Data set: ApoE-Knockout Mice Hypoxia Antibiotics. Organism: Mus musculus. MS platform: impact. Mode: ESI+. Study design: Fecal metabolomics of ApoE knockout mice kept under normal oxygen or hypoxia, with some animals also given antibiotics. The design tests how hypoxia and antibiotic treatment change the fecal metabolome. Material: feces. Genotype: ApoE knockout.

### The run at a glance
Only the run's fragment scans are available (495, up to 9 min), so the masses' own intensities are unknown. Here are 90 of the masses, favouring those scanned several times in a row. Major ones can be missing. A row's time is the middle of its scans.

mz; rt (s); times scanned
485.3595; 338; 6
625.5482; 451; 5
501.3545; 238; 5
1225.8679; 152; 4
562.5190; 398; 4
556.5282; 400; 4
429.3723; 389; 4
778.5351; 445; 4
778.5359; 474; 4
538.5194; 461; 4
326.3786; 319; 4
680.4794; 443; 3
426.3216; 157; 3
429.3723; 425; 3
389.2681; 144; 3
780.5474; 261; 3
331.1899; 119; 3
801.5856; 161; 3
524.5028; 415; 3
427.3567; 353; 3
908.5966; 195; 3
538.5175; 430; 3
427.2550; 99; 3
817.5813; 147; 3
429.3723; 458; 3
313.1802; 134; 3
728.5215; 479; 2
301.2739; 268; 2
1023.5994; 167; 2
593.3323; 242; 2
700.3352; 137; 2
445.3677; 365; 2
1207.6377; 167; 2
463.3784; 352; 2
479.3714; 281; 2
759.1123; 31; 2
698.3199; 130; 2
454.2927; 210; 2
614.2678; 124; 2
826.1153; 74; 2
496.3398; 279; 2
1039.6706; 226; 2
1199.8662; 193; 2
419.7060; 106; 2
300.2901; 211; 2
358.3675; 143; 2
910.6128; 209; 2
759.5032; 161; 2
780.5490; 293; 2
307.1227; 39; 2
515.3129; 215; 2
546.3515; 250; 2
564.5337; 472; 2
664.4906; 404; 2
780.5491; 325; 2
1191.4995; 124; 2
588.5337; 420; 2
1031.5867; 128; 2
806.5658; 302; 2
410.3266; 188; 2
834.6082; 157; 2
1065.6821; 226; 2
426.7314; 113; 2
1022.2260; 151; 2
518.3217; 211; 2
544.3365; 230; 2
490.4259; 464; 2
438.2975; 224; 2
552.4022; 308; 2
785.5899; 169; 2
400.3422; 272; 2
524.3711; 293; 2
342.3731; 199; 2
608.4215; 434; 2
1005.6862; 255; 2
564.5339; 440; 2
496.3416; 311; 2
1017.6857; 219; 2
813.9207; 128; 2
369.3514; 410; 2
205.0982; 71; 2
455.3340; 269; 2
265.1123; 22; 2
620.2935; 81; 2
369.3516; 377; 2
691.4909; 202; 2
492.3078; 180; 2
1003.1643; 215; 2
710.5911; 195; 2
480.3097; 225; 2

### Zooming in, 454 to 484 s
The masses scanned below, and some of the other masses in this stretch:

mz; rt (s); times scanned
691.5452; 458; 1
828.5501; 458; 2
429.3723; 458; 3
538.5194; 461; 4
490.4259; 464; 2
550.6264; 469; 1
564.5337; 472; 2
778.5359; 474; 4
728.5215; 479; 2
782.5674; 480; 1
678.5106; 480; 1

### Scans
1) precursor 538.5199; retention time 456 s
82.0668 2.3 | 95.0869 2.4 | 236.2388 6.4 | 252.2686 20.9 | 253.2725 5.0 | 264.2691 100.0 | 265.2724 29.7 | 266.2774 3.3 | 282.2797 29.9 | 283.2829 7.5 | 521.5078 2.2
Lipid: Cer 18:1;O2/16:0 (C34H67NO3, [M+H]+). Double-bond positions are not determined.
Fragment ions: m/z 236.2388 C16H30N+; m/z 252.2686 C17H34N+; m/z 264.2691 C18H34N+; m/z 282.2797 C18H36NO+

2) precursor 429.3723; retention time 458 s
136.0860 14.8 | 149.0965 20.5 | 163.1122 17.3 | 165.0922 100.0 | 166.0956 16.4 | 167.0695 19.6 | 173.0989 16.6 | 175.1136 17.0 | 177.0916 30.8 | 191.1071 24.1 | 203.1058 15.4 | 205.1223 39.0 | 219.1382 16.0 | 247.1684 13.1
Ion formula C29H49O2+; adduct and structure open. This scan alone may not settle the call. Estimated probability 0.96.
Fragment ions: m/z 149.0965 C10H13O+; m/z 163.1122 C11H15O+; m/z 165.0922 C10H13O2+; m/z 177.0916 C11H13O2+; m/z 191.1071 C12H15O2+; m/z 203.1058 C13H15O2+; m/z 205.1223 C13H17O2+; m/z 219.1382 C14H19O2+; m/z 247.1684 C16H23O2+

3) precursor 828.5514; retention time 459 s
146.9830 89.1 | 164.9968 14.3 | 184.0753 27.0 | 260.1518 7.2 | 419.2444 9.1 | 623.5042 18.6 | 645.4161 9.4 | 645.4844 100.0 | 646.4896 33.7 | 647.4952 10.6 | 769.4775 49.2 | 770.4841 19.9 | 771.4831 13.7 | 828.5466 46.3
Ion formula C46H80NNaO8P+; adduct and structure open. Estimated probability 0.98. Class: Glycerophospholipids.
Fragment ions: m/z 146.9830 C2H5NaO4P+; m/z 184.0753 C12H10NO+; m/z 769.4775 C43H71NaO8P+ loss of C3H9N; m/z 770.4841 C43H72NaO8P+•; m/z 828.5466 C46H80NNaO8P+ (precursor)

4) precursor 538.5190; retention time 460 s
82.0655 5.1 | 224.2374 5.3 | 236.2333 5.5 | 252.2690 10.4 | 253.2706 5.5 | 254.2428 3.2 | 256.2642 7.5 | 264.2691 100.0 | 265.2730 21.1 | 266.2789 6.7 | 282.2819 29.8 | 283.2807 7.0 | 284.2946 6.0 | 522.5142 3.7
Lipid: Cer 18:1;O2/16:0 (C34H67NO3, [M+H]+).
Fragment ions: m/z 82.0655 C5H8N+; m/z 224.2374 C15H30N+; m/z 252.2690 C17H34N+; m/z 256.2642 C16H34NO+; m/z 264.2691 C18H34N+; m/z 284.2946 C18H38NO+

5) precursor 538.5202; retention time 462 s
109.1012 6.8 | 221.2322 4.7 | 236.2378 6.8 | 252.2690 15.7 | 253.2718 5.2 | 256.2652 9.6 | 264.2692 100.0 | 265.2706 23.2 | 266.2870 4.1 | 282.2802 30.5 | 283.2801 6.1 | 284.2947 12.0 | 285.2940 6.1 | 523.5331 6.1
ceramide; Cer 18:1;O2/16:0; C34H67NO3; [M+H]+.
Fragment ions: m/z 109.1012 C8H13+; m/z 236.2378 C16H30N+; m/z 252.2690 C17H34N+; m/z 256.2652 C16H34NO+; m/z 264.2692 C18H34N+; m/z 282.2802 C18H36NO+; m/z 284.2947 C18H38NO+

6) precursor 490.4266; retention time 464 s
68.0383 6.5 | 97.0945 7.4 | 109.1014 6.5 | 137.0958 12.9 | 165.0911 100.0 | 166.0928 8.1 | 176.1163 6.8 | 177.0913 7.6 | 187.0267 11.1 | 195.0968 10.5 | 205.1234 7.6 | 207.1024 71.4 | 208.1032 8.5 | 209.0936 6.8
alpha-TOCHOPHERYL ACETATE, CC(=O)Oc1c(C)c(C)c2c(c1C)CCC(C)(CCCC(C)CCCC(C)CCCC(C)C)O2 or a close isomer (C31H52O3, [M+NH4]+). Estimated probability 0.95.
Fragment ions: m/z 109.1014 C8H13+; m/z 137.0958 C9H13O+; m/z 165.0911 C10H13O2+; m/z 177.0913 C11H13O2+; m/z 205.1234 C13H17O2+; m/z 207.1024 C12H15O3+
Structure candidates for C31H52O3 [M+NH4]+, most likely first: alpha-TOCHOPHERYL ACETATE, CC(=O)Oc1c(C)c(C)c2c(c1C)CCC(C)(CCCC(C)CCCC(C)CCCC(C)C)O2, p=0.27; CC(=O)Oc1c(C)c(C)c2c(c1C)CCC(C)(CCCCC(C)CCCC(C)CCC(C)C)O2, p=0.11; CCCCCCCCCCCCCCCCC1(C)CCc2c(C)c(OC(C)=O)c(C)c(C)c2O1, p=0.11; CCC(CCCC(C)CCCC(C)C)CCC1(C)CCc2c(C)c(OC(C)=O)c(C)c(C)c2O1, p=0.07; CCC(C)CCCC(C)CCCC(C)CCC1(C)CCc2c(C)c(OC(C)=O)c(C)c(C)c2O1, p=0.06; other, p=0.38

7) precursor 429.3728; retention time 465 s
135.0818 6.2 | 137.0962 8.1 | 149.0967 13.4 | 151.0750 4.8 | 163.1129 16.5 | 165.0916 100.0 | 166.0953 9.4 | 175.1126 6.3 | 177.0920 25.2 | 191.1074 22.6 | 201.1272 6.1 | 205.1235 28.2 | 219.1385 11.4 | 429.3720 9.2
Ion formula C29H49O2+; adduct and structure open. Estimated probability 0.99.
Fragment ions: m/z 135.0818 C9H11O+; m/z 137.0962 C9H13O+; m/z 149.0967 C10H13O+; m/z 151.0750 C9H11O2+; m/z 163.1129 C11H15O+; m/z 165.0916 C10H13O2+; m/z 175.1126 C12H15O+; m/z 177.0920 C11H13O2+; m/z 191.1074 C12H15O2+; m/z 201.1272 C14H17O+; m/z 205.1235 C13H17O2+; m/z 219.1385 C14H19O2+; m/z 429.3720 C29H49O2+ (precursor)
Structure candidates, most likely first: Cc1c(C)c2c(c(C)c1O)C=CC(C)(CCCC(C)CCCC(C)CCCC(C)C)O2 as [M+H]+, p=0.12; Tocopherylquinone, CC1=C(C)C(=O)C(CCC(C)(O)CCCC(C)CCCC(C)CCCC(C)C)=C(C)C1=O as [M+H-H2O]+, p=0.09; Cc1c(C)c2c(c(C)c1O)CCC(C)(CCCC(C)CCCC(C)CCCC(C)(C)O)O2 as [M+H-H2O]+, p=0.04; 13-hydroxy-alpha-tocopherol, Cc1c(C)c2c(c(C)c1O)CCC(C)(CCCC(C)CCCC(C)CCCC(C)CO)O2 as [M+H-H2O]+, p=0.03; other, p=0.72

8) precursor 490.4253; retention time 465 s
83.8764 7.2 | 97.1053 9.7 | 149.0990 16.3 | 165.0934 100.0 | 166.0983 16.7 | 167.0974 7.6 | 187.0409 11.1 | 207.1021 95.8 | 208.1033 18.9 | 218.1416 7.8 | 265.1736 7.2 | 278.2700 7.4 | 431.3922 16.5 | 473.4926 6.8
Ion formula C31H56NO3+; adduct and structure open. This scan alone may not settle the call.

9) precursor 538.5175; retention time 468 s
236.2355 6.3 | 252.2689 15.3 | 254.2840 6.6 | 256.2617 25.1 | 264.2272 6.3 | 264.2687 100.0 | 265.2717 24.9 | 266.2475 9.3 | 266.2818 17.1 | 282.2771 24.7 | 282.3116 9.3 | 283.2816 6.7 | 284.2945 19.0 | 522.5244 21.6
A weak lead: Cer 34:1;O2, C34H67NO3, [M+H]+. Estimated probability 0.58.
Fragment ions: m/z 252.2689 C17H34N+; m/z 254.2840 C17H36N+; m/z 264.2687 C18H34N+; m/z 266.2475 C17H32NO+; m/z 284.2945 C18H38NO+

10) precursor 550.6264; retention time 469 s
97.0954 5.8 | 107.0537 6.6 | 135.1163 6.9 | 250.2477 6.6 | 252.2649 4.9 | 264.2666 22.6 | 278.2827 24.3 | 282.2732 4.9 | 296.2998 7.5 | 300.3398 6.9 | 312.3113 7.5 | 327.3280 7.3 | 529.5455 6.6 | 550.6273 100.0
Best ion formula, uncertain: C38H80N+. This scan alone may not settle the call.

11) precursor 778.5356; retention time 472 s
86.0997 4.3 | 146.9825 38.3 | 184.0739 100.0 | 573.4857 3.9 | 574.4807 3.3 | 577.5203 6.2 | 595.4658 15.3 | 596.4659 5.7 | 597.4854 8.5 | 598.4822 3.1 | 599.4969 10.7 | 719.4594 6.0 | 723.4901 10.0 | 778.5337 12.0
Lipid PC 36:6 (C44H76NO8P, [M+H]+); chains and positions are not fixed. Estimated probability 0.96.
Fragment ions: m/z 184.0739 C5H15NO4P+; m/z 577.5203 C37H69O4+; m/z 778.5337 C44H77NO8P+ (precursor)

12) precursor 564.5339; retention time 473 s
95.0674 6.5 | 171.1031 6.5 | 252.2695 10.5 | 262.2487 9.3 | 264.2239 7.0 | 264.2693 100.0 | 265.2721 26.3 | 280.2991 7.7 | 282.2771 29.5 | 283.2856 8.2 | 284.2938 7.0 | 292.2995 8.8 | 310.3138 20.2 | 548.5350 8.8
Lipid: Cer 18:1;O2/18:1 (C36H69NO3, [M+H]+). Double-bond positions are not determined.
Fragment ions: m/z 252.2695 C17H34N+; m/z 264.2693 C18H34N+; m/z 280.2991 C19H38N+; m/z 284.2938 C18H38NO+; m/z 292.2995 C20H38N+

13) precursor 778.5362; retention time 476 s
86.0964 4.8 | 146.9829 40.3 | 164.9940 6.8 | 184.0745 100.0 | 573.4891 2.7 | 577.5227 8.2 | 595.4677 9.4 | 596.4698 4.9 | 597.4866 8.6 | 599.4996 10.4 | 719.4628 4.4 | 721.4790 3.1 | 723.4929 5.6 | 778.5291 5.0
Lipid PC 36:6 (C44H76NO8P, [M+H]+); chains and positions are not fixed. Estimated probability 0.97.
Fragment ions: m/z 86.0964 C5H12N+; m/z 164.9940 C4H6O5P+; m/z 184.0745 C5H15NO4P+; m/z 719.4628 C41H68O8P+ loss of C3H9N; m/z 723.4929 C41H72O8P+ loss of C3H5N

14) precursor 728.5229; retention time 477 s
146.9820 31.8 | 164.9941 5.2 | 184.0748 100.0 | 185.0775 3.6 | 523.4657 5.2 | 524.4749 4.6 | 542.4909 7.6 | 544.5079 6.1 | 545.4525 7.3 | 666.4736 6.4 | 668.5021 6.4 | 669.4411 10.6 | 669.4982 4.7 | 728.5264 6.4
C40H75NO8P+; most likely C40H74NO8P as [M+H]+. No structure assigned. Estimated probability 0.83.
Fragment ions: m/z 164.9941 C4H6O5P+; m/z 184.0748 C5H15NO4P+; m/z 544.5079 C36H66NO2+; m/z 668.5021 C38H71NO6P+ loss of C2H4O2; m/z 728.5264 C40H75NO8P+ (precursor)

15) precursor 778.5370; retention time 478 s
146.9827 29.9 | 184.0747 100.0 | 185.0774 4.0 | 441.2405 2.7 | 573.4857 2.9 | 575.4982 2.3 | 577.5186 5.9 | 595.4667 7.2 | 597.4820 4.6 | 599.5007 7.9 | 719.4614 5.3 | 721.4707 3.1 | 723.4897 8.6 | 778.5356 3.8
Lipid PC 36:6 (C44H76NO8P, [M+H]+); chains and positions are not fixed. Estimated probability 0.98.
Fragment ions: m/z 184.0747 C5H15NO4P+; m/z 577.5186 C37H69O4+; m/z 778.5356 C44H77NO8P+ (precursor)

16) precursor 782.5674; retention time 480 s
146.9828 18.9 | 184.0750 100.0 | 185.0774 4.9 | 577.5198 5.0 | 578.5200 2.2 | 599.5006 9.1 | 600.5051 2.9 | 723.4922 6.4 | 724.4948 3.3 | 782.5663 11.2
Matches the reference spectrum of PC 34:1: C42H82NO8P, ion [M+Na]+.
Fragment ions: m/z 146.9828 C2H5NaO4P+; m/z 184.0750 C12H10NO+; m/z 599.5006 C37H68NaO4+; m/z 723.4922 C39H73NaO8P+ loss of C3H9N; m/z 782.5663 C42H82NNaO8P+ (precursor)

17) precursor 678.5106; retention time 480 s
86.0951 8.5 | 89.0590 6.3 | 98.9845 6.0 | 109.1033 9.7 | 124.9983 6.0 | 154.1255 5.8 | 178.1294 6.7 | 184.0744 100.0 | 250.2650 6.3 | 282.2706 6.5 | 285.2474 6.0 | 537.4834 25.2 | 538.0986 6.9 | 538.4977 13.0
Probably PC 28:0, C36H72NO8P, as [M+H]+. This scan alone may not settle the call. Estimated probability 0.72.
Fragment ions: m/z 98.9845 H4O4P+; m/z 184.0744 C5H15NO4P+

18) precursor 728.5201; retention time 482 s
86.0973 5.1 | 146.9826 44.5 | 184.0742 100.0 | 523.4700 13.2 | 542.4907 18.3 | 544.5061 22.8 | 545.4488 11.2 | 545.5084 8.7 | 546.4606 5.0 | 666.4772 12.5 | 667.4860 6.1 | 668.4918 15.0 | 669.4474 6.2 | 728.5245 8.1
Probably PC 32:3, C40H74NO8P, as [M+H]+. This scan alone may not settle the call. Estimated probability 0.81.
Fragment ions: m/z 86.0973 C5H12N+; m/z 184.0742 C5H15NO4P+; m/z 523.4700 C33H63O4+; m/z 669.4474 C37H66O8P+ loss of C3H9N; m/z 728.5245 C40H75NO8P+ (precursor)

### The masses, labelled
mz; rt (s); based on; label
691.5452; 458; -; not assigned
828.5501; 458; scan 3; C46H80NNaO8P+
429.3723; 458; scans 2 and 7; probably C29H49O2+
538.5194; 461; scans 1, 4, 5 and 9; Cer 18:1;O2/16:0, C34H67NO3 [M+H]+
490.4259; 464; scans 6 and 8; alpha-TOCHOPHERYL ACETATE or an isomer, C31H52O3 [M+NH4]+
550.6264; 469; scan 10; tentatively C38H80N+
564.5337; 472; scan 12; Cer 18:1;O2/18:1, C36H69NO3 [M+H]+
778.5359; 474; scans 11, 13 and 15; PC 36:6, C44H76NO8P [M+H]+
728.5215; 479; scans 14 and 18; likely PC 32:3, C40H74NO8P [M+H]+
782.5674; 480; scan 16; putatively PC 34:1, C42H82NO8P [M+Na]+
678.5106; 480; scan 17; likely PC 28:0, C36H72NO8P [M+H]+